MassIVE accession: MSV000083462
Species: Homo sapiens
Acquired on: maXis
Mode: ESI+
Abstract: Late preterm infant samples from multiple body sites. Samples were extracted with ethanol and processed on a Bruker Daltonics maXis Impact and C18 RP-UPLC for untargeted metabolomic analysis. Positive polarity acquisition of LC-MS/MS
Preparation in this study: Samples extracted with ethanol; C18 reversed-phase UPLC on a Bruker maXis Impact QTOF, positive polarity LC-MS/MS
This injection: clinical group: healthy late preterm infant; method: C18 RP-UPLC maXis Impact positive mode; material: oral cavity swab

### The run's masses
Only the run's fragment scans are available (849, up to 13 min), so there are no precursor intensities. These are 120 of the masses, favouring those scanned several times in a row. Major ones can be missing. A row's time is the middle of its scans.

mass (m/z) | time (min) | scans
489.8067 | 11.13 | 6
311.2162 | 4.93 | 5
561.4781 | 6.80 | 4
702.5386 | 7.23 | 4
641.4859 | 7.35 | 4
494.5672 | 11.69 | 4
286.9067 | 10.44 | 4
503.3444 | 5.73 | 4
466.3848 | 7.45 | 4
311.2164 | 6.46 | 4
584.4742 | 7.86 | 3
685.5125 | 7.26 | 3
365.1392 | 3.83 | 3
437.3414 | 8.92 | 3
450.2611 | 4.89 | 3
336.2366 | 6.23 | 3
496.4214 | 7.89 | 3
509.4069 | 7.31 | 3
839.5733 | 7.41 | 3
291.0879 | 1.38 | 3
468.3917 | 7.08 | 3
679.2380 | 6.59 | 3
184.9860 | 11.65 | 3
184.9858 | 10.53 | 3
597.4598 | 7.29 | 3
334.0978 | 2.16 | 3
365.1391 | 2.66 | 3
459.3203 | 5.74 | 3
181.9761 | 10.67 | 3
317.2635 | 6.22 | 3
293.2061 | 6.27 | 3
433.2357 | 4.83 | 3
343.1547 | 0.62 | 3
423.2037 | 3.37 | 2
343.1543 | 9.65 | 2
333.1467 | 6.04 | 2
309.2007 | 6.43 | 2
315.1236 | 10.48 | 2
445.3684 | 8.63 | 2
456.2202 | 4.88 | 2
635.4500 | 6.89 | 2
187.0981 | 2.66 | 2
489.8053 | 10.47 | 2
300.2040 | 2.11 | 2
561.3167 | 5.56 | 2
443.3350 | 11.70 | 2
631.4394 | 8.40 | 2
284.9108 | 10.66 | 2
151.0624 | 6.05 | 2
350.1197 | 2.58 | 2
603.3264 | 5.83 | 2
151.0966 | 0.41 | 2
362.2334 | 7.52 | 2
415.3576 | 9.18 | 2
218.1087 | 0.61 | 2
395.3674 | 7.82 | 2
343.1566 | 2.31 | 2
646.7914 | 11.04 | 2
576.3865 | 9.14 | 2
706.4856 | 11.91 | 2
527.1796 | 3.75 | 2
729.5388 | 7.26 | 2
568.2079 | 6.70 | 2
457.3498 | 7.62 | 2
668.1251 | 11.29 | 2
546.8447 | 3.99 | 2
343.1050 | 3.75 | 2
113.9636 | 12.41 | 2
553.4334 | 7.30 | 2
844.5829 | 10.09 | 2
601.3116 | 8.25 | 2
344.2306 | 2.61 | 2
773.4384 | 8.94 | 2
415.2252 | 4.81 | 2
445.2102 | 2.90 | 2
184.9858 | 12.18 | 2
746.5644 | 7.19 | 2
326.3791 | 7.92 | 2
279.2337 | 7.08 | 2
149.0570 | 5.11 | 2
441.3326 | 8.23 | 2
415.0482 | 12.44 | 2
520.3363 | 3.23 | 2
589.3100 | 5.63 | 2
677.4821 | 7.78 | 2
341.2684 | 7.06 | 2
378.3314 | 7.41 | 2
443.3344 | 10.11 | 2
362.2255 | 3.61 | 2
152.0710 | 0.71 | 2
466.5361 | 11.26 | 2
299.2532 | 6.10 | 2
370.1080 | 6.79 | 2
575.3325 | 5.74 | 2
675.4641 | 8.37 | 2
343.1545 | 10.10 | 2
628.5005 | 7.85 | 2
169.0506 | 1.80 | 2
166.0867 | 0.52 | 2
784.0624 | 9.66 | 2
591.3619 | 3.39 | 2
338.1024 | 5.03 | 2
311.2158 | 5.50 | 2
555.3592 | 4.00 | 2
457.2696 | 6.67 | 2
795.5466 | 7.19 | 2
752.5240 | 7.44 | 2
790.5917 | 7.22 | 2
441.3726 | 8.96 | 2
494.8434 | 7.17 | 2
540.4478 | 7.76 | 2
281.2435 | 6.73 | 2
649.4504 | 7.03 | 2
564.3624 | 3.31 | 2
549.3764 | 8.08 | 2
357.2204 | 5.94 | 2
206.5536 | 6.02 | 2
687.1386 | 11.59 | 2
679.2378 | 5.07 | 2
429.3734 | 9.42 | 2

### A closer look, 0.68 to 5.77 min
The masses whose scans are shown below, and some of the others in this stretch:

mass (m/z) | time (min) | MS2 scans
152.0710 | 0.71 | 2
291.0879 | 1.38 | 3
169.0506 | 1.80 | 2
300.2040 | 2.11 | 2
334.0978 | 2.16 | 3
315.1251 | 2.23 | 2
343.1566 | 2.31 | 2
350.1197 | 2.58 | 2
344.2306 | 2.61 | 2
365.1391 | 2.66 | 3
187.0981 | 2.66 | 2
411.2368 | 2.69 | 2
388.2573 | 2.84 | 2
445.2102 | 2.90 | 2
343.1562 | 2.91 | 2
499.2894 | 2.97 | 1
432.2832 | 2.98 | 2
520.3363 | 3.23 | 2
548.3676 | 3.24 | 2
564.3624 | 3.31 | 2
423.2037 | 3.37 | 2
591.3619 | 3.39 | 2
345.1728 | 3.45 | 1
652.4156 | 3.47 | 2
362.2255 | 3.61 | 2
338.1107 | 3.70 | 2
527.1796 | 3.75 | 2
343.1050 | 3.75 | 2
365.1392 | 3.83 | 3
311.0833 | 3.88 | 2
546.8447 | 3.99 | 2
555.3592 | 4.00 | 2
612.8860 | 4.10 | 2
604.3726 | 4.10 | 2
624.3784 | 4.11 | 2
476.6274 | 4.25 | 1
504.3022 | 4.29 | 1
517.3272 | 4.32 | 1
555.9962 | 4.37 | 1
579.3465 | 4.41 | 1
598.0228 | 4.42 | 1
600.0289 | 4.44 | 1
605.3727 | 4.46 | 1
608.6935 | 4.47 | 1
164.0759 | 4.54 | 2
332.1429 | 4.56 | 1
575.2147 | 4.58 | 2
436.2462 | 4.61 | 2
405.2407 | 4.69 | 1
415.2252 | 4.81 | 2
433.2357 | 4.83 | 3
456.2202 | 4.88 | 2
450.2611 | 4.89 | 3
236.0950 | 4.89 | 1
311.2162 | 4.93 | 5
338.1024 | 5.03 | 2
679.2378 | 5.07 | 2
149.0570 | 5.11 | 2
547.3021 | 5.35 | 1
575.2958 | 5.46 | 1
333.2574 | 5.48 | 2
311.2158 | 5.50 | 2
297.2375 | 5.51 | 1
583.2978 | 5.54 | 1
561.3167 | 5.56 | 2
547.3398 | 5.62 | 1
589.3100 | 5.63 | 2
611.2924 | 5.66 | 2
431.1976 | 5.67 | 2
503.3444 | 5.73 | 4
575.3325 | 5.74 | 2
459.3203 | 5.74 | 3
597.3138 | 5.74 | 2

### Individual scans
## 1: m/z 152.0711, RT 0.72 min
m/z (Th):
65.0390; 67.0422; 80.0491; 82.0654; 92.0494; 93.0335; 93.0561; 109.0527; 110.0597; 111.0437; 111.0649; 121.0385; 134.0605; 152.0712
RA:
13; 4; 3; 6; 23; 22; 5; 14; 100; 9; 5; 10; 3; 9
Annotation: C8H9NO2, seen as [M+H]+; assigned to Acetaminophen, CC(=O)Nc1ccc(O)cc1. Estimated probability 0.94.
Annotated peaks:
- 65.0390 C5H5+ loss of C3H5NO2
- 82.0654 C5H8N+ loss of C3H2O2
- 92.0494 C6H6N+ loss of C2H4O2
- 93.0335 C6H5O+ from *c1ccc(O)cc1
- 110.0597 C6H8NO+ loss of C2H2O
- 111.0437 C6H7O2+ loss of C2H3N
- 152.0712 C8H10NO2+ (precursor)
Structure candidates for C8H9NO2 [M+H]+, most likely first:
- Acetaminophen, CC(=O)Nc1ccc(O)cc1 (94%)
- other (6%)

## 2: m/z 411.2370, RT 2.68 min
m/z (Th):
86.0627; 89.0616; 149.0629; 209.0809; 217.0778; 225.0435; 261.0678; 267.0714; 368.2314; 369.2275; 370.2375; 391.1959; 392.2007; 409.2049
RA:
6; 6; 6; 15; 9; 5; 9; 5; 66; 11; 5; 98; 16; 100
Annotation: Neutral losses: C2H2O to 369.2275, HNCO to 368.2314. Low-mass fragments fit 89.0616 C4H9O2+.

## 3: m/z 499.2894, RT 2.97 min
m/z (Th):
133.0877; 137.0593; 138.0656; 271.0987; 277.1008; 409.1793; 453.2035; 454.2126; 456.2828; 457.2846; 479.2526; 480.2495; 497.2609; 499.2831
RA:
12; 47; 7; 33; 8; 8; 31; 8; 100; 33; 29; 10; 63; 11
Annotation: Neutral losses: HNCO to 456.2828.

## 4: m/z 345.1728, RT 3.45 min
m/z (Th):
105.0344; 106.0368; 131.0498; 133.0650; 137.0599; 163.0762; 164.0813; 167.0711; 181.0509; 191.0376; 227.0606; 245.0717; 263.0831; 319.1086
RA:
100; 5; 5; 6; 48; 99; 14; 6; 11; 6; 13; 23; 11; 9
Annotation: The ion is C20H25O5+. Estimated probability 1.00.
Annotated peaks:
- 105.0344 C7H5O+
- 131.0498 C9H7O+
- 133.0650 C9H9O+
- 137.0599 C8H9O2+
- 163.0762 C10H11O2+ loss of C10H14O3
- 167.0711 C9H11O3+ loss of C11H14O2
- 181.0509 C9H9O4+ loss of C11H16O
Structure candidates, most likely first:
- COc1cc(CCC(O)CC(=O)CCc2ccc(O)cc2)ccc1O as [M+H]+ (6%)
- Secoisolariciresinol, COc1cc(CC(CO)C(CO)Cc2ccc(O)c(OC)c2)ccc1O as [M+H-H2O]+ (4%)
- other (90%)

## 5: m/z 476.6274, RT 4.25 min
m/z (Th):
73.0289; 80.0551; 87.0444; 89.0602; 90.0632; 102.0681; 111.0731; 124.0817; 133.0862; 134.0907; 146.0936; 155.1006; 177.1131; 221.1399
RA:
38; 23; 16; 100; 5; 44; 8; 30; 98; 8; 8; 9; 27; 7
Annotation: Low-mass fragments fit 89.0602 C4H9O2+, 87.0444 C4H7O2+, 73.0289 C3H5O2+. Often a marker: 89.0602 (polyethylene glycol unit); isomers are possible.

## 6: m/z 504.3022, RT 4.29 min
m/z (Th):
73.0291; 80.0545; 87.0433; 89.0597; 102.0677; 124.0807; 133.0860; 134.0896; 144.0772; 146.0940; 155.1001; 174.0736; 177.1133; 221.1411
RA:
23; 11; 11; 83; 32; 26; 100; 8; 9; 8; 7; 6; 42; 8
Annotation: Low-mass fragments fit 89.0597 C4H9O2+, 87.0433 C4H7O2+, 73.0291 C3H5O2+. Often a marker: 89.0597 (polyethylene glycol unit); isomers are possible.

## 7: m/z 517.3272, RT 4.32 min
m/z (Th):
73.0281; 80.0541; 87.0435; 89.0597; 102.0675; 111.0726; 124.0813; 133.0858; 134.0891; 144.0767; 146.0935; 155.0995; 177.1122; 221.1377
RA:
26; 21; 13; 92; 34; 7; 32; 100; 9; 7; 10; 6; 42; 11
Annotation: Low-mass fragments fit 89.0597 C4H9O2+, 87.0435 C4H7O2+, 73.0281 C3H5O2+. Often a marker: 89.0597 (polyethylene glycol unit); isomers are possible.

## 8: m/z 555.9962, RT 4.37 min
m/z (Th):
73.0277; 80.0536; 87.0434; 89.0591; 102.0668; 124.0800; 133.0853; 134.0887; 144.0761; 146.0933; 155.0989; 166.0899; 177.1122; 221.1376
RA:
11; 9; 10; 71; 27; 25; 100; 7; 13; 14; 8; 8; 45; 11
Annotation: Low-mass fragments fit 144.0761 C5H10N3O2+, 89.0591 C4H9O2+, 87.0434 C4H7O2+, 73.0277 C3H5O2+. Often a marker: 89.0591 (polyethylene glycol unit); isomers are possible.

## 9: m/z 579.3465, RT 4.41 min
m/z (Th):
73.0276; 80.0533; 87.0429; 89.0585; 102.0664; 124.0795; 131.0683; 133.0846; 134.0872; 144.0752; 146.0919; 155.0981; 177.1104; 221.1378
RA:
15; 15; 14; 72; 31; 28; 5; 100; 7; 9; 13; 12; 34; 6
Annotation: Low-mass fragments fit 146.0919 C5H12N3O2+, 89.0585 C4H9O2+, 87.0429 C4H7O2+, 73.0276 C3H5O2+. Often a marker: 89.0585 (polyethylene glycol unit); isomers are possible.

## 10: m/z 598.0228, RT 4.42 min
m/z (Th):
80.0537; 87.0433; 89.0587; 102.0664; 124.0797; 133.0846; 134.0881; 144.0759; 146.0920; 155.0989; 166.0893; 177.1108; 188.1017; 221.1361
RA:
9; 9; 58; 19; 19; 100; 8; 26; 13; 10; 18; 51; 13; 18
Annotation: Low-mass fragments fit 146.0920 C5H12N3O2+, 144.0759 C5H10N3O2+, 89.0587 C4H9O2+, 87.0433 C4H7O2+. Often a marker: 89.0587 (polyethylene glycol unit); isomers are possible.

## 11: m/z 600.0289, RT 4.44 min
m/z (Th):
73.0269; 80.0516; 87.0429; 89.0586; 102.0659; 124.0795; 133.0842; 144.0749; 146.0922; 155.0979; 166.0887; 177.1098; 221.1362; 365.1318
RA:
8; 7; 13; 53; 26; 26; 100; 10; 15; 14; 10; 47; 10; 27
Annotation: Low-mass fragments fit 89.0586 C4H9O2+, 87.0429 C4H7O2+. Often a marker: 89.0586 (polyethylene glycol unit); isomers are possible.

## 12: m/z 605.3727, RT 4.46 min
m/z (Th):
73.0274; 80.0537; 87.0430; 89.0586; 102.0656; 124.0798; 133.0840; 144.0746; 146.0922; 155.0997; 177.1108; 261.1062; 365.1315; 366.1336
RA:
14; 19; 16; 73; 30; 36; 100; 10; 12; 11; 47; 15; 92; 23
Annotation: Low-mass fragments fit 102.0656 C3H8N3O+, 89.0586 C4H9O2+, 87.0430 C4H7O2+, 73.0274 C3H5O2+. Often a marker: 89.0586 (polyethylene glycol unit); isomers are possible.

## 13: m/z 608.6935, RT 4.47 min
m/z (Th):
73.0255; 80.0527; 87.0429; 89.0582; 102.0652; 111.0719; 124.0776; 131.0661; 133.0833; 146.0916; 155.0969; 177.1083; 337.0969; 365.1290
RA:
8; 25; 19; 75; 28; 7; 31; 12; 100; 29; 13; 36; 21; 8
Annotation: Low-mass fragments fit 146.0916 C5H12N3O2+, 124.0776 C7H10NO+, 102.0652 C3H8N3O+, 87.0429 C4H7O2+.

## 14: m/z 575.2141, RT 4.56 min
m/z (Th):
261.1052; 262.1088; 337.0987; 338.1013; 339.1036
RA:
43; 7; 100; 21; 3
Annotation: Ranked ion formulas (unconfirmed): C33H37O5P2+ 0.17.

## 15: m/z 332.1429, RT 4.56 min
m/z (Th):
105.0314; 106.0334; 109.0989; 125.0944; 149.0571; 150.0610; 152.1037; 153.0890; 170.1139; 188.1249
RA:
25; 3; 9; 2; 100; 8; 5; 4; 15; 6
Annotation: Tentative composition C17H19FN3O3+. The call may need more than this one scan.

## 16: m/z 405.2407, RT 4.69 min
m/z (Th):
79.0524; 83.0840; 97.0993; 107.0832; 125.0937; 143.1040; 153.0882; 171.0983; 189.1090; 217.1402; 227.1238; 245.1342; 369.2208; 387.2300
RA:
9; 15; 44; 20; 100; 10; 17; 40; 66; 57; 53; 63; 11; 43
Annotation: Neutral losses: H2O to 387.2300, 2 H2O to 369.2208.

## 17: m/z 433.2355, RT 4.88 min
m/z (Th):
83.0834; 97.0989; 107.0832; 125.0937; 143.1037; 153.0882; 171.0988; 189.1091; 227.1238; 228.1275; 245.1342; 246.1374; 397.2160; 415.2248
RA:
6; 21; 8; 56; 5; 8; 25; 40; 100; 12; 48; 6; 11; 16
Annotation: Neutral losses: H2O to 415.2248, 2 H2O to 397.2160.

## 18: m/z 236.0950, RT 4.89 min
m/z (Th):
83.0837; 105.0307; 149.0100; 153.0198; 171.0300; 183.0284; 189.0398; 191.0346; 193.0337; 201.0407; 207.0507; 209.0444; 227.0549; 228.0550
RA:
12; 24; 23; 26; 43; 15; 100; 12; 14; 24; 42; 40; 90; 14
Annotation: Likely calcium adduct ion: CaC11H18NO2+. Estimated probability 0.69.

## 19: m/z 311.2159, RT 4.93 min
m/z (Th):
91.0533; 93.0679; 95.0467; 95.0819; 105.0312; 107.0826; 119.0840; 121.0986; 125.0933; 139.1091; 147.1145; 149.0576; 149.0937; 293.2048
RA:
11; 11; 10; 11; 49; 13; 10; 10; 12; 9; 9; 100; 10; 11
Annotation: Neutral losses: H2O to 293.2048.

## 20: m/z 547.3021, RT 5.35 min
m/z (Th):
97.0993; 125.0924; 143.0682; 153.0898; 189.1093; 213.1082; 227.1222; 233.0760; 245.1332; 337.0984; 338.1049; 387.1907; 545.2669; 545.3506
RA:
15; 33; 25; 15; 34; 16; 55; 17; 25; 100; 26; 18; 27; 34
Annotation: Not annotated.

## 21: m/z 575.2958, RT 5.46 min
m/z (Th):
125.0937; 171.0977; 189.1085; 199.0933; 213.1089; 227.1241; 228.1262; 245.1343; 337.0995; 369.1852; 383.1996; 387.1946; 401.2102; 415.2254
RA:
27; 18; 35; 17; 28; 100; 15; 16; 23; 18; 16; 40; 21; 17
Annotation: Unknown.

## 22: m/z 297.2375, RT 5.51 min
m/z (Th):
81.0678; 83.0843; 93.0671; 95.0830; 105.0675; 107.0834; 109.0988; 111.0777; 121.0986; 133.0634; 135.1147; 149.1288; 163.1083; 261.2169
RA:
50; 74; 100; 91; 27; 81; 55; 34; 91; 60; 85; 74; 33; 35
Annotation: Neutral losses: 2 H2O to 261.2169.

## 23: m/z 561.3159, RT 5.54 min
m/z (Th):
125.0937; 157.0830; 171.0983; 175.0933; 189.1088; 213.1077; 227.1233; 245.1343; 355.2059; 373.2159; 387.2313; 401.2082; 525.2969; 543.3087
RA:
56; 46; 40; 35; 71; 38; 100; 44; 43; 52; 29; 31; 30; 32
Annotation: Formula C32H38F2N6O ([M+H]+), rings plus double bonds: 16. No structure assigned.
Annotated peaks:
- 543.3087 C32H37F2N6+ loss of H2O

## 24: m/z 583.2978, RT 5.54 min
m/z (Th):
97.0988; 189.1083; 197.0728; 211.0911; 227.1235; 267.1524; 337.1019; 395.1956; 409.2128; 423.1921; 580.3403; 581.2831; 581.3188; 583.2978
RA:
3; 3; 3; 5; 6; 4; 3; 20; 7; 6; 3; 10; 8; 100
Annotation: Appears at about the same time as scan 23, and together they fit one molecule, C32H38F2N6O, as [M+H]+ there and [M+Na]+ here. From this scan alone: No confident match or formula.

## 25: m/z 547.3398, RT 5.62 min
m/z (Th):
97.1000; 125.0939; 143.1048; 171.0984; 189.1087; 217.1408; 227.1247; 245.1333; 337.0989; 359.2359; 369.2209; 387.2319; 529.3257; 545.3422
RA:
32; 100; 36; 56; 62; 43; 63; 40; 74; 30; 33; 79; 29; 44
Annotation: Ion C27H41F2N8O2+; neutral C27H40F2N8O2, RDBE 11; structure open.
Annotated peaks:
- 337.0989 C12H11F2N8O2+
- 529.3257 C27H39F2N8O+ loss of H2O

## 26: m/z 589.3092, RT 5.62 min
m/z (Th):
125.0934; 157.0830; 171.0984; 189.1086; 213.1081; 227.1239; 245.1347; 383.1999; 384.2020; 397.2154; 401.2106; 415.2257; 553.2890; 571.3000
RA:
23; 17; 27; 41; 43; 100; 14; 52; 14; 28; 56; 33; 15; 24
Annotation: Neutral losses: H2O to 571.3000, 2 H2O to 553.2890.

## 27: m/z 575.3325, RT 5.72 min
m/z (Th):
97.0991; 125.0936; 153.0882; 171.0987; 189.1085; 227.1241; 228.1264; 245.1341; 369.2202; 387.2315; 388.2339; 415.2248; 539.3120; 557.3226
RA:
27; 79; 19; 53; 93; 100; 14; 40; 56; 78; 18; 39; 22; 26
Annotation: Level 4: C28H40F2N8O3 | [M+H]+.
Annotated peaks:
- 539.3120 C28H37F2N8O+ loss of 2 H2O
- 557.3226 C28H39F2N8O2+ loss of H2O

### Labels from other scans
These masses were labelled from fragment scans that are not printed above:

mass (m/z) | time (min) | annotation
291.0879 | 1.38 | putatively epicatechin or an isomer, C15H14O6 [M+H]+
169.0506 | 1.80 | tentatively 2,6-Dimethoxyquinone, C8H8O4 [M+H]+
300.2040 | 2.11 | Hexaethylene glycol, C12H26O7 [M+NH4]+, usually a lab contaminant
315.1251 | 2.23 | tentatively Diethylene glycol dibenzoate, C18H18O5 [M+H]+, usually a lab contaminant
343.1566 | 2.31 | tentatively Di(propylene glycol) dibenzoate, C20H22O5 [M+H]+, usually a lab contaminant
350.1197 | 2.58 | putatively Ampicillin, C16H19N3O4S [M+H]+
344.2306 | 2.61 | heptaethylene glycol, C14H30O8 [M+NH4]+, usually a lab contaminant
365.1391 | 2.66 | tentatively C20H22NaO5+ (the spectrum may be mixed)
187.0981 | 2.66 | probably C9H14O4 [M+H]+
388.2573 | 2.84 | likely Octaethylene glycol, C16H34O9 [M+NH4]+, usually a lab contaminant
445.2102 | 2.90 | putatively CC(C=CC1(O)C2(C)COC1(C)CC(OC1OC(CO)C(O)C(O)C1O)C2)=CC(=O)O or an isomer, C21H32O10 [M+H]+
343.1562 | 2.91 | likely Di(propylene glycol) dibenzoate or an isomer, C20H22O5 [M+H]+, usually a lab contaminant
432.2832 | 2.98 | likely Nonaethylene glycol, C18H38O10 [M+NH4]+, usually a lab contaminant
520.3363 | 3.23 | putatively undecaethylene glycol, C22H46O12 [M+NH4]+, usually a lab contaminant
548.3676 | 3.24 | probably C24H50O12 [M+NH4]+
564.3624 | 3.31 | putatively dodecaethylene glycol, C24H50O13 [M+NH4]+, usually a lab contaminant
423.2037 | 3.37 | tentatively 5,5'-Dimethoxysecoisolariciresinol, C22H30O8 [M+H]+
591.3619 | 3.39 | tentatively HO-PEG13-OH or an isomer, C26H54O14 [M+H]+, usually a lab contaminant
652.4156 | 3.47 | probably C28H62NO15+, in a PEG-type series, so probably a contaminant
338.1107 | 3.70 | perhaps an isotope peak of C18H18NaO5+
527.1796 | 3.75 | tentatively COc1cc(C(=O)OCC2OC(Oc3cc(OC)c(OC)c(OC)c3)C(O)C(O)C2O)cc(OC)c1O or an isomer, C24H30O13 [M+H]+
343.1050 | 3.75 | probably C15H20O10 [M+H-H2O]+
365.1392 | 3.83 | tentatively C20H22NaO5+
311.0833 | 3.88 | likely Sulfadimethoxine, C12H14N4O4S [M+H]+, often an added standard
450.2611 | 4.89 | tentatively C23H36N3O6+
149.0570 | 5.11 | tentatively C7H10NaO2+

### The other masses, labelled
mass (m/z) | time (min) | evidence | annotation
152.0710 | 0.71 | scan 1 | Acetaminophen, C8H9NO2 [M+H]+
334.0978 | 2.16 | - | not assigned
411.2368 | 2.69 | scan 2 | not assigned
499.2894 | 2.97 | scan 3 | not assigned
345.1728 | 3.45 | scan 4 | C20H25O5+
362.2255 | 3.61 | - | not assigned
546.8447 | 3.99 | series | probably an ethoxylated polymer, in a series 44.026 Da apart in neutral mass
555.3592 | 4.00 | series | probably an ethoxylated polymer, in a series 44.026 Da apart in neutral mass
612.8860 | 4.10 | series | probably an ethoxylated polymer, in a series 44.026 Da apart in neutral mass
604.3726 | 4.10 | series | probably an ethoxylated polymer, in a series 44.026 Da apart in neutral mass
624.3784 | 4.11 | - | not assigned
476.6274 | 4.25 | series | probably an ethoxylated polymer, in a series 44.026 Da apart in neutral mass
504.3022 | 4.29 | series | probably an ethoxylated polymer, in a series 44.026 Da apart in neutral mass
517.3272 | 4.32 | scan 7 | not assigned
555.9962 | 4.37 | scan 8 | not assigned
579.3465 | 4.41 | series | probably an ethoxylated polymer, in a series 44.026 Da apart in neutral mass
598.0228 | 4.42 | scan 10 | not assigned
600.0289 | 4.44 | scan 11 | not assigned
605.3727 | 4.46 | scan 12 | not assigned
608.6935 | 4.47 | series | probably an ethoxylated polymer, in a series 44.026 Da apart in neutral mass
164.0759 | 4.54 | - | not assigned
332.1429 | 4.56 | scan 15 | tentatively C17H19FN3O3+
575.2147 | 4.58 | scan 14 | not assigned
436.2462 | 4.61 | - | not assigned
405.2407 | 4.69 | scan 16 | not assigned
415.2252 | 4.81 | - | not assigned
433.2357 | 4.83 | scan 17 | not assigned
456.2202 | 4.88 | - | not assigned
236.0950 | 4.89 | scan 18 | probably a calcium adduct ion
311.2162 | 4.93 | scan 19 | not assigned
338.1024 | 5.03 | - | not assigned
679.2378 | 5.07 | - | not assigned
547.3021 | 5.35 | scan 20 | not assigned
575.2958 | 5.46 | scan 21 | not assigned
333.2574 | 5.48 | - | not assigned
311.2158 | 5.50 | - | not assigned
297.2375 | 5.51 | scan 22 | not assigned
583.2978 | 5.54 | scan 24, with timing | probably [M+Na]+ of the molecule that gives 561.3167 (C32H38F2N6O)
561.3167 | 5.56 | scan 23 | probably C32H38F2N6O [M+H]+
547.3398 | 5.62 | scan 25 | C27H41F2N8O2+
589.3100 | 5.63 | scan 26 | not assigned
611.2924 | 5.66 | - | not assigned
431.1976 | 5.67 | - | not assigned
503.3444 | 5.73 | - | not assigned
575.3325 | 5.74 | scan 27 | probably C28H40F2N8O3 [M+H]+
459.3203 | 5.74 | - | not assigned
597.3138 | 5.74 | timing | probably [M+Na]+ of the molecule that gives 575.3325 (C28H40F2N8O3)

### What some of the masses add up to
- At 5.56 min, 2 masses probably come from one molecule, C32H38F2N6O: 561.3167 [M+H]+ and 583.2978 [M+Na]+.
- At 5.74 min, 2 masses probably come from one molecule, C28H40F2N8O3: 575.3325 [M+H]+ and 597.3138 [M+Na]+.